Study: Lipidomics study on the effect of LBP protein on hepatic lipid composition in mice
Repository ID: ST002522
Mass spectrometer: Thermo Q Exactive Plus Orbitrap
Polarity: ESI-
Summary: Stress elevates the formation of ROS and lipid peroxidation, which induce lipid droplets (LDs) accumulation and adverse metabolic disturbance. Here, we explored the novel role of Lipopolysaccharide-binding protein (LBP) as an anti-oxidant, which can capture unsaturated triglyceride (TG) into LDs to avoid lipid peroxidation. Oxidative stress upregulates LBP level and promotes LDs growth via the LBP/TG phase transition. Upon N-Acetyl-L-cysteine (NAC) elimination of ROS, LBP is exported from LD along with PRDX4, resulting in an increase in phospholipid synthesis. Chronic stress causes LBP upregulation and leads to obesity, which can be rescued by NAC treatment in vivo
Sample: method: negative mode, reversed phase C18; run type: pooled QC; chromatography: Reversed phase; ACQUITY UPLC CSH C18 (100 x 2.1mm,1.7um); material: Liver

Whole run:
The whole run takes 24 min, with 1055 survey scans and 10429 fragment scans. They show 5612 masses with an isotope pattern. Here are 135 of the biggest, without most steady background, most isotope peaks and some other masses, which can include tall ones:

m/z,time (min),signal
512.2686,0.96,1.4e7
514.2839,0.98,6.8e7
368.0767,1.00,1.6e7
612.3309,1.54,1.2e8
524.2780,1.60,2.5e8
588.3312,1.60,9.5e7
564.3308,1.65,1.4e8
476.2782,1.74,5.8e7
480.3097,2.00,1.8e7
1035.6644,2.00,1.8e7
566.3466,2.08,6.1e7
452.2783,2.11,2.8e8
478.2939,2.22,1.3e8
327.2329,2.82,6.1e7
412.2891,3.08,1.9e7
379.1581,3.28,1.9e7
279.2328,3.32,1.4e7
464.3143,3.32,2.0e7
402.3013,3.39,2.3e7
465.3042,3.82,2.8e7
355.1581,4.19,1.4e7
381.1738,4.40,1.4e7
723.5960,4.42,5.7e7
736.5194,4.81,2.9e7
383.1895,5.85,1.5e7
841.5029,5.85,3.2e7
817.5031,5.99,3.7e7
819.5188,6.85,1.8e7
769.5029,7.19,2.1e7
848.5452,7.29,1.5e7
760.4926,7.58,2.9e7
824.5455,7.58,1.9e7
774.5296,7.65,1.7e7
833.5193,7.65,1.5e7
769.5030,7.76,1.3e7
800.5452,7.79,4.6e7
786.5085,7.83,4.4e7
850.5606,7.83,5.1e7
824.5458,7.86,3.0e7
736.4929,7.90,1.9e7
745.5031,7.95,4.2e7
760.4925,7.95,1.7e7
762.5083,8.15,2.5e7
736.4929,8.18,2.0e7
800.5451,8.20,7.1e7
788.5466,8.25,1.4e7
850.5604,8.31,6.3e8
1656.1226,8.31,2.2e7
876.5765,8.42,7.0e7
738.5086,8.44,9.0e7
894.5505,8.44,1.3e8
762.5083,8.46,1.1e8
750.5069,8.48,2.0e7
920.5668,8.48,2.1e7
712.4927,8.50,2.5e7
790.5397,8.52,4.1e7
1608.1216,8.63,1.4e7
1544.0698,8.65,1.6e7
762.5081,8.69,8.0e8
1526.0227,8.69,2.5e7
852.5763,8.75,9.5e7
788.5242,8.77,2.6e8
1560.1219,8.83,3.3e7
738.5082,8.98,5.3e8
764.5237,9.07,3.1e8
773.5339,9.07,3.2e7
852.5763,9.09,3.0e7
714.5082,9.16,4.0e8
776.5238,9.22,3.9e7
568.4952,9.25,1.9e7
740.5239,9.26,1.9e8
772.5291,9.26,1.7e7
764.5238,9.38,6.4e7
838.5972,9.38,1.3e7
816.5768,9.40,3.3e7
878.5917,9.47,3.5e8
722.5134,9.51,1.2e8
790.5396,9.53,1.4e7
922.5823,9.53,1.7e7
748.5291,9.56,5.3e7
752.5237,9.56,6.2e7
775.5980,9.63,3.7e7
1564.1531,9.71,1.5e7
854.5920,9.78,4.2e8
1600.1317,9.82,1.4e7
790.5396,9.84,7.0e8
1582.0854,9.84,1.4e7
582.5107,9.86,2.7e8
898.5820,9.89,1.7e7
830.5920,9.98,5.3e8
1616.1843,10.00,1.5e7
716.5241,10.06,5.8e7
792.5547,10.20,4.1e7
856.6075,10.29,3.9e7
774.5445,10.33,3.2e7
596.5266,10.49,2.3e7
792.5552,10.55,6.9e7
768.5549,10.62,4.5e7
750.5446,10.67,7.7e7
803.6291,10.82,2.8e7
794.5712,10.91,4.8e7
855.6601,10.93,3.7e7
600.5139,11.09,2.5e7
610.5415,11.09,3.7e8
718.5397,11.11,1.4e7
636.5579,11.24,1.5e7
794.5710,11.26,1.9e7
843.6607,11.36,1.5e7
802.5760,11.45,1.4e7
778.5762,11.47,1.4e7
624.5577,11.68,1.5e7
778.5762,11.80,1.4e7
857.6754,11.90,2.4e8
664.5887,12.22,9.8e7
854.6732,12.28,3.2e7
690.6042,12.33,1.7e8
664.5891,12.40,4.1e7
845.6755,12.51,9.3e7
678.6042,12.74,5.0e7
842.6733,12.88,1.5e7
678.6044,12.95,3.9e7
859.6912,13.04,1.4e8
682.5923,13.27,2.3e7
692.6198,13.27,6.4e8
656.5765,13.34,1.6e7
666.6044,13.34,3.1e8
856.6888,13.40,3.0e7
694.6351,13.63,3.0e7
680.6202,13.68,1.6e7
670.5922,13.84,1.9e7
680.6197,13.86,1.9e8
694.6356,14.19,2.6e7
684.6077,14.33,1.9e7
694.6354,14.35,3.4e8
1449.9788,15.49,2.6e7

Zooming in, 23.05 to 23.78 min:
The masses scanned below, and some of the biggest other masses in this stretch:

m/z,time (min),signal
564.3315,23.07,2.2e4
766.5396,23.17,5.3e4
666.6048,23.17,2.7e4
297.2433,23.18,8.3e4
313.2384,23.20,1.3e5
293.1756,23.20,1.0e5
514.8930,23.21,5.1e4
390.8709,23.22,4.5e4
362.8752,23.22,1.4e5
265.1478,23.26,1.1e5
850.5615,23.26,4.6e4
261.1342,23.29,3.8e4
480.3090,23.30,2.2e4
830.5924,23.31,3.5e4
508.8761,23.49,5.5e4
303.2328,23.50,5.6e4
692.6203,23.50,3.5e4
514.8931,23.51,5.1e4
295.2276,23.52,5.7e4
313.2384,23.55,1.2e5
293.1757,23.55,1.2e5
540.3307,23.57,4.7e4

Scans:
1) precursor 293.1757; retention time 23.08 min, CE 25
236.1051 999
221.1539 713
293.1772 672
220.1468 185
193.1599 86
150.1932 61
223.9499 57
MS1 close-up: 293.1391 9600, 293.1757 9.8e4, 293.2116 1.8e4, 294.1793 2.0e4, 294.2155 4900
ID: Likely formula C17H26O4 ([M-H]-, ion C17H25O4-). (p = 0.98).
Candidates for C17H26O4 [M-H]-, with the chance of each: 37% CC(C)(C)C1=CC(O)(CCC(=O)O)C=C(C(C)(C)C)C1=O | 4% CCOC(=O)C1=CC(O)(C(C)(C)C)C(=O)C(C(C)(C)C)=C1 | 4% (3,5-ditert-butyl-4-hydroxyphenyl) 3-hydroxypropanoate, CC(C)(C)c1cc(OC(=O)CCO)cc(C(C)(C)C)c1O | 55% not listed
Peak formulas, by exact mass: 293.1772 C17H25O4- (precursor) | 236.1051 C13H16O4-• | 221.1539 C14H21O2- (C3H4O2 lost) | 220.1468 C14H20O2-• | 193.1599 C13H21O-

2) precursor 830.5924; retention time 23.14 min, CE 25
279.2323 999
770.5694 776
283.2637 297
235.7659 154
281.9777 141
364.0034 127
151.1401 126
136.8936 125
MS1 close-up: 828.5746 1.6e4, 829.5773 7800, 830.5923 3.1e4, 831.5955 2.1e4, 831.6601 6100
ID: PC 18:0_18:2, C44H84NO8P, [M+HCOO]-; phosphatidylcholine by its class-specific fragments.
Peak formulas, by exact mass: 770.5694 C43H81NO8P- (C2H4O2 lost) | 283.2637 C18H35O2- | 281.9777 C7H7O10P-• | 279.2323 C18H31O2-

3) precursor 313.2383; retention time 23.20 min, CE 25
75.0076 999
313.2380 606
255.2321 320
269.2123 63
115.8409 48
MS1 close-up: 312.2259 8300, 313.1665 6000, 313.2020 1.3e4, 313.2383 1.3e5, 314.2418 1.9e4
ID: Likely formula C18H34O4 ([M-H]-, ion C18H33O4-).

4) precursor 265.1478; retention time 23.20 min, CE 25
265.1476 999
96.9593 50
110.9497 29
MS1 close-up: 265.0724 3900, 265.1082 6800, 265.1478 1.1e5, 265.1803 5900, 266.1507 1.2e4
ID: Likely inorganic or metal-containing ion. A better scan would help confirm this. (p = 0.78)

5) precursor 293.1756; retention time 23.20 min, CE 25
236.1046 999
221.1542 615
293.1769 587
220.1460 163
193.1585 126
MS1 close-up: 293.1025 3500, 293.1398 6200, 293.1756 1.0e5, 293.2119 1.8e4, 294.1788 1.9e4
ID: Likely formula C17H26O4 ([M-H]-, ion C17H25O4-). (p = 0.98).
Candidates for C17H26O4 [M-H]-, with the chance of each: 37% CC(C)(C)C1=CC(O)(CCC(=O)O)C=C(C(C)(C)C)C1=O | 4% CCOC(=O)C1=CC(O)(C(C)(C)C)C(=O)C(C(C)(C)C)=C1 | 4% (3,5-ditert-butyl-4-hydroxyphenyl) 3-hydroxypropanoate, CC(C)(C)c1cc(OC(=O)CCO)cc(C(C)(C)C)c1O | 55% not listed
Peak formulas, by exact mass: 293.1769 C17H25O4- (precursor) | 236.1046 C13H16O4-• | 221.1542 C14H21O2- (C3H4O2 lost) | 220.1460 C14H20O2-•

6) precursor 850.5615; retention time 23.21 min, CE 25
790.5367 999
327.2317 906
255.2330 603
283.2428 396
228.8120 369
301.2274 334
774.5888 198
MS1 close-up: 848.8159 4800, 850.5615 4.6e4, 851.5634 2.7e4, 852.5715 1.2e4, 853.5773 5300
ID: The fragments point to phosphatidylcholine: PC 16:0_22:6, C46H80NO8P, [M+HCOO]-.
Peak formulas, by exact mass: 790.5367 C45H77NO8P- (C2H4O2 lost) | 327.2317 C22H31O2- | 283.2428 C21H31- | 255.2330 C16H31O2-

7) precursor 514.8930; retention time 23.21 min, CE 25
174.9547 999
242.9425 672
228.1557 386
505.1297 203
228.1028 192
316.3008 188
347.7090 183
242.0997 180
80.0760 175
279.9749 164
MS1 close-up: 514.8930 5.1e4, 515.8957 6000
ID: Likely inorganic or metal-containing ion. A better scan would help confirm this. (p = 0.78)

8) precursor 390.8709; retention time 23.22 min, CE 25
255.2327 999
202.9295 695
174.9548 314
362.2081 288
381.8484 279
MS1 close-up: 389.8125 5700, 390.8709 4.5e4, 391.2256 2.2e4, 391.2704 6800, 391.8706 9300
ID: Likely inorganic or metal-containing ion. (p = 0.80)

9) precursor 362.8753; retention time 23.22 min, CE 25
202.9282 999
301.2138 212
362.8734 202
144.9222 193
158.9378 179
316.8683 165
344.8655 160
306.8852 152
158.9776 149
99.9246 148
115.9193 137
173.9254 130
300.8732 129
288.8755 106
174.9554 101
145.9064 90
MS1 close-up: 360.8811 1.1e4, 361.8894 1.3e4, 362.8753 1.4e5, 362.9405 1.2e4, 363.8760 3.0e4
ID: Likely inorganic or metal-containing ion. (p = 0.80)

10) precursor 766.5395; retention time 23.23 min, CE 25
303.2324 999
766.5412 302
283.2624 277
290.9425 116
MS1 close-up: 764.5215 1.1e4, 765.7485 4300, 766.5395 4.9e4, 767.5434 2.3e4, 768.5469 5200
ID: Likely formula C43H78NO8P ([M-H]-, ion C43H77NO8P-). (p = 0.90). Class: Glycerophospholipids.
Peak formulas, by exact mass: 766.5412 C43H77NO8P- (precursor) | 303.2324 C20H31O2-

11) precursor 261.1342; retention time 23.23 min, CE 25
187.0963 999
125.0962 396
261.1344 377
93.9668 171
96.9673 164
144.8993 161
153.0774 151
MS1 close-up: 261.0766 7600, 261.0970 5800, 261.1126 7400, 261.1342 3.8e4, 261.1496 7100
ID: The ion is C12H21O6-. A better scan would help confirm this.

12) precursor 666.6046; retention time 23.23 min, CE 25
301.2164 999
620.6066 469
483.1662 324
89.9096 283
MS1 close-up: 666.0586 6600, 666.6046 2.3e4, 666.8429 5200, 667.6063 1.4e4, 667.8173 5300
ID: The ion is C41H80NO5-.

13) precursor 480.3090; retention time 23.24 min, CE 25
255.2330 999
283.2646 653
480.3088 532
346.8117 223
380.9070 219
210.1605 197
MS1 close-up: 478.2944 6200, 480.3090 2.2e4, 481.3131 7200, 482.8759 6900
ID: Likely formula C23H48NO7P ([M-H]-, ion C23H47NO7P-). (p = 0.71). Class: Glycerophospholipids. A better scan would help confirm this.
Peak formulas, by exact mass: 480.3088 C23H47NO7P- (precursor) | 283.2646 C18H35O2- | 255.2330 C16H31O2-

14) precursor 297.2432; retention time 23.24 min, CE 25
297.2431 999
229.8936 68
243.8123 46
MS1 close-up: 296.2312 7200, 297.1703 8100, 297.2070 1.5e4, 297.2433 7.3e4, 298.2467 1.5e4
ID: Ion formula probably C18H33O3-. A better scan would help confirm this.

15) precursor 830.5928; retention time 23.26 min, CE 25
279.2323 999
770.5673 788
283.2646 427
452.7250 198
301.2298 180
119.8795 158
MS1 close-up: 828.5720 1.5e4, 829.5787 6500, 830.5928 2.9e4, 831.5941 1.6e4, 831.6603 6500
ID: phosphatidylcholine; PC 18:0_18:2; C44H84NO8P; [M+HCOO]-. Double-bond positions are not determined.
Peak formulas, by exact mass: 283.2646 C18H35O2- | 279.2323 C18H31O2-

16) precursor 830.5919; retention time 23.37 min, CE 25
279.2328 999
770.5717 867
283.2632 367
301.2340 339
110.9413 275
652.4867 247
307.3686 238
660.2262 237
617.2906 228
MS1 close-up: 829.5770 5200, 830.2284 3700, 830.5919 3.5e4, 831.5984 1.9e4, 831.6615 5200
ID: PC 18:0_18:2, C44H84NO8P, [M+HCOO]-; phosphatidylcholine by its class-specific fragments. Chain lengths come from the fragments; sn-positions and double-bond positions are open.
Peak formulas, by exact mass: 770.5717 C43H81NO8P- (C2H4O2 lost) | 283.2632 C18H35O2- | 279.2328 C18H31O2-

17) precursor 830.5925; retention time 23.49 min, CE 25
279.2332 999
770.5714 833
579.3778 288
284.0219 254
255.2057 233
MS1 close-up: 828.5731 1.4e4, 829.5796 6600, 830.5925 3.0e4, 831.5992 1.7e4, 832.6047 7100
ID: The ion is C45H85NO10P-. (p = 0.99). Class: Glycerophospholipids.
Peak formulas, by exact mass: 770.5714 C43H81NO8P- (C2H4O2 lost) | 279.2332 C18H31O2-

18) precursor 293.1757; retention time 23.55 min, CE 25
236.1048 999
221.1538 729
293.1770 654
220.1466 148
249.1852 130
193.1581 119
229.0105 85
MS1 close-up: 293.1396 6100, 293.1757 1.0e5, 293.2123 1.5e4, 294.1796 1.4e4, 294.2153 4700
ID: Likely formula C17H26O4 ([M-H]-, ion C17H25O4-). (p = 0.97).
Candidates for C17H26O4 [M-H]-, with the chance of each: 36% CC(C)(C)C1=CC(O)(CCC(=O)O)C=C(C(C)(C)C)C1=O | 4% CCOC(=O)C1=CC(O)(C(C)(C)C)C(=O)C(C(C)(C)C)=C1 | 4% (3,5-ditert-butyl-4-hydroxyphenyl) 3-hydroxypropanoate, CC(C)(C)c1cc(OC(=O)CCO)cc(C(C)(C)C)c1O | 56% not listed
Peak formulas, by exact mass: 293.1770 C17H25O4- (precursor) | 249.1852 C16H25O2- (CO2 lost) | 236.1048 C13H16O4-• | 221.1538 C14H21O2- (C3H4O2 lost) | 220.1466 C14H20O2-•

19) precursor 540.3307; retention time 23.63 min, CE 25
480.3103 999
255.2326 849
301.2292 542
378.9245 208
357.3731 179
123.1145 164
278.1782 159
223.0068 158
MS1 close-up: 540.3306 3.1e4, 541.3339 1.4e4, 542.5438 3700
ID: LPC 16:0, C24H50NO7P, [M+HCOO]-; lysophosphatidylcholine by its class-specific fragments. Branching and the place of the chain on the backbone are not determined.
Peak formulas, by exact mass: 480.3103 C23H47NO7P- (C2H4O2 lost) | 255.2326 C16H31O2-

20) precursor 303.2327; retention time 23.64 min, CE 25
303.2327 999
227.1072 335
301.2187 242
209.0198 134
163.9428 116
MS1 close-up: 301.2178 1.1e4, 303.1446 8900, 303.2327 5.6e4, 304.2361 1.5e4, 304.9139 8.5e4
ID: The ion is C20H31O2-. A better scan would help confirm this.

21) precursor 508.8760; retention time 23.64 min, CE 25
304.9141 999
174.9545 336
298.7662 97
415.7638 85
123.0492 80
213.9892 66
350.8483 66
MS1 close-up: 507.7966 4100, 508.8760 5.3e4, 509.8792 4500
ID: Likely inorganic or metal-containing ion. (p = 0.65)

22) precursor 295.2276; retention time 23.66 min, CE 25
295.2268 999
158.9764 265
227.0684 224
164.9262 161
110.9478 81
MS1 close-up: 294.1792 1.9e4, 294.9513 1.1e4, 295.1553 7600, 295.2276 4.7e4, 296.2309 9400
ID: Ion formula probably C18H31O3-. Another ion of the same compound would help confirm this.

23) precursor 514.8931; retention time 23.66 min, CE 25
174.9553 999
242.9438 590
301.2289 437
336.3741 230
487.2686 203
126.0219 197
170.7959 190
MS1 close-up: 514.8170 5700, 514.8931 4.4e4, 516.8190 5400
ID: Likely inorganic or metal-containing ion. A better scan would help confirm this. (p = 0.78)

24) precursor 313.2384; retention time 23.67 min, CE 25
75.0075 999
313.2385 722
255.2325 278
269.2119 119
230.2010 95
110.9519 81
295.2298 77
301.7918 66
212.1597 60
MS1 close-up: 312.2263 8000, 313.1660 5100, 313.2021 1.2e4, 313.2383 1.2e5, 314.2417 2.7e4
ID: Likely formula C18H34O4 ([M-H]-, ion C18H33O4-).

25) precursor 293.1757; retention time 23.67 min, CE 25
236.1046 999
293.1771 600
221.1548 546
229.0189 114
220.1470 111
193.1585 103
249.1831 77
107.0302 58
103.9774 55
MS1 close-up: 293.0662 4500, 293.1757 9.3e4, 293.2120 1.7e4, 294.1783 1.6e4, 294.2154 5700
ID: Likely formula C17H26O4 ([M-H]-, ion C17H25O4-). (p = 0.97).
Candidates for C17H26O4 [M-H]-, with the chance of each: 36% CC(C)(C)C1=CC(O)(CCC(=O)O)C=C(C(C)(C)C)C1=O | 4% CCOC(=O)C1=CC(O)(C(C)(C)C)C(=O)C(C(C)(C)C)=C1 | 4% (3,5-ditert-butyl-4-hydroxyphenyl) 3-hydroxypropanoate, CC(C)(C)c1cc(OC(=O)CCO)cc(C(C)(C)C)c1O | 56% not listed
Peak formulas, by exact mass: 293.1771 C17H25O4- (precursor) | 236.1046 C13H16O4-• | 221.1548 C14H21O2- (C3H4O2 lost) | 220.1470 C14H20O2-•

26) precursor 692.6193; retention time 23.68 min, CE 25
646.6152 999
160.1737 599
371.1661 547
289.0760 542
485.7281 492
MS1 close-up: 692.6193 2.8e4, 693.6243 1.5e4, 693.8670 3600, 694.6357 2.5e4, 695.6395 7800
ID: Ion formula probably C43H82NO5-.

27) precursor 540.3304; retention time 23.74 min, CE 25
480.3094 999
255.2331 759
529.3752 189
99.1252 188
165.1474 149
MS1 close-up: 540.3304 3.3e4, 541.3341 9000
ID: Level 3: LPC 16:0 | C24H50NO7P | [M+HCOO]-. Branching and the place of the chain on the backbone are not determined.
Peak formulas, by exact mass: 480.3094 C23H47NO7P- (C2H4O2 lost) | 255.2331 C16H31O2-

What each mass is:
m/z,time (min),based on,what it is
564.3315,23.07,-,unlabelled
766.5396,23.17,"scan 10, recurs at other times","probably C43H78NO8P [M-H]- (perhaps background, or a peak's tail)"
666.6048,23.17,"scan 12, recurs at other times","probably C41H80NO5- (perhaps background, or a peak's tail)"
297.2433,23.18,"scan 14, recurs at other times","tentatively C18H33O3- (perhaps background, or a peak's tail)"
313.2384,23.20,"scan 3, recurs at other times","probably C18H34O4 [M-H]- (perhaps background, or a peak's tail)"
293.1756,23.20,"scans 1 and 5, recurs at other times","probably C17H26O4 [M-H]- (perhaps background, or a peak's tail)"
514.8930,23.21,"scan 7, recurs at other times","probably an inorganic or metal-containing ion (perhaps background, or a peak's tail)"
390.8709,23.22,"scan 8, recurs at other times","probably an inorganic or metal-containing ion (perhaps background, or a peak's tail)"
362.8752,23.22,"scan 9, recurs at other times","probably an inorganic or metal-containing ion (perhaps background, or a peak's tail)"
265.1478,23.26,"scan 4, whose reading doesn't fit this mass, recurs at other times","unlabelled (perhaps background, or a peak's tail)"
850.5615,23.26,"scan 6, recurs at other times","PC 16:0_22:6, C46H80NO8P [M+HCOO]- (perhaps background, or a peak's tail)"
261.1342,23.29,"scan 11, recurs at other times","probably C12H21O6- (perhaps background, or a peak's tail)"
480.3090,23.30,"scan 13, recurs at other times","probably C23H48NO7P [M-H]- (perhaps background, or a peak's tail)"
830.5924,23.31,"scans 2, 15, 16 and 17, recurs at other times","PC 18:0_18:2, C44H84NO8P [M+HCOO]- (perhaps background, or a peak's tail)"
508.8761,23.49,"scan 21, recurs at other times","probably an inorganic or metal-containing ion (perhaps background, or a peak's tail)"
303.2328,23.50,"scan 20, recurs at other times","probably C20H31O2- (perhaps background, or a peak's tail)"
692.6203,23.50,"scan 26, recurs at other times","tentatively C43H82NO5- (perhaps background, or a peak's tail)"
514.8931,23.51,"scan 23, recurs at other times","probably an inorganic or metal-containing ion (perhaps background, or a peak's tail)"
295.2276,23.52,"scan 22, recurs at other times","tentatively C18H31O3- (perhaps background, or a peak's tail)"
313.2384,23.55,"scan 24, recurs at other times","probably C18H34O4 [M-H]- (perhaps background, or a peak's tail)"
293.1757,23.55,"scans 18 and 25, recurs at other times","probably C17H26O4 [M-H]- (perhaps background, or a peak's tail)"
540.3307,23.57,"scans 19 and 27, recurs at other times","LPC 16:0, C24H50NO7P [M+HCOO]- (perhaps background, or a peak's tail)"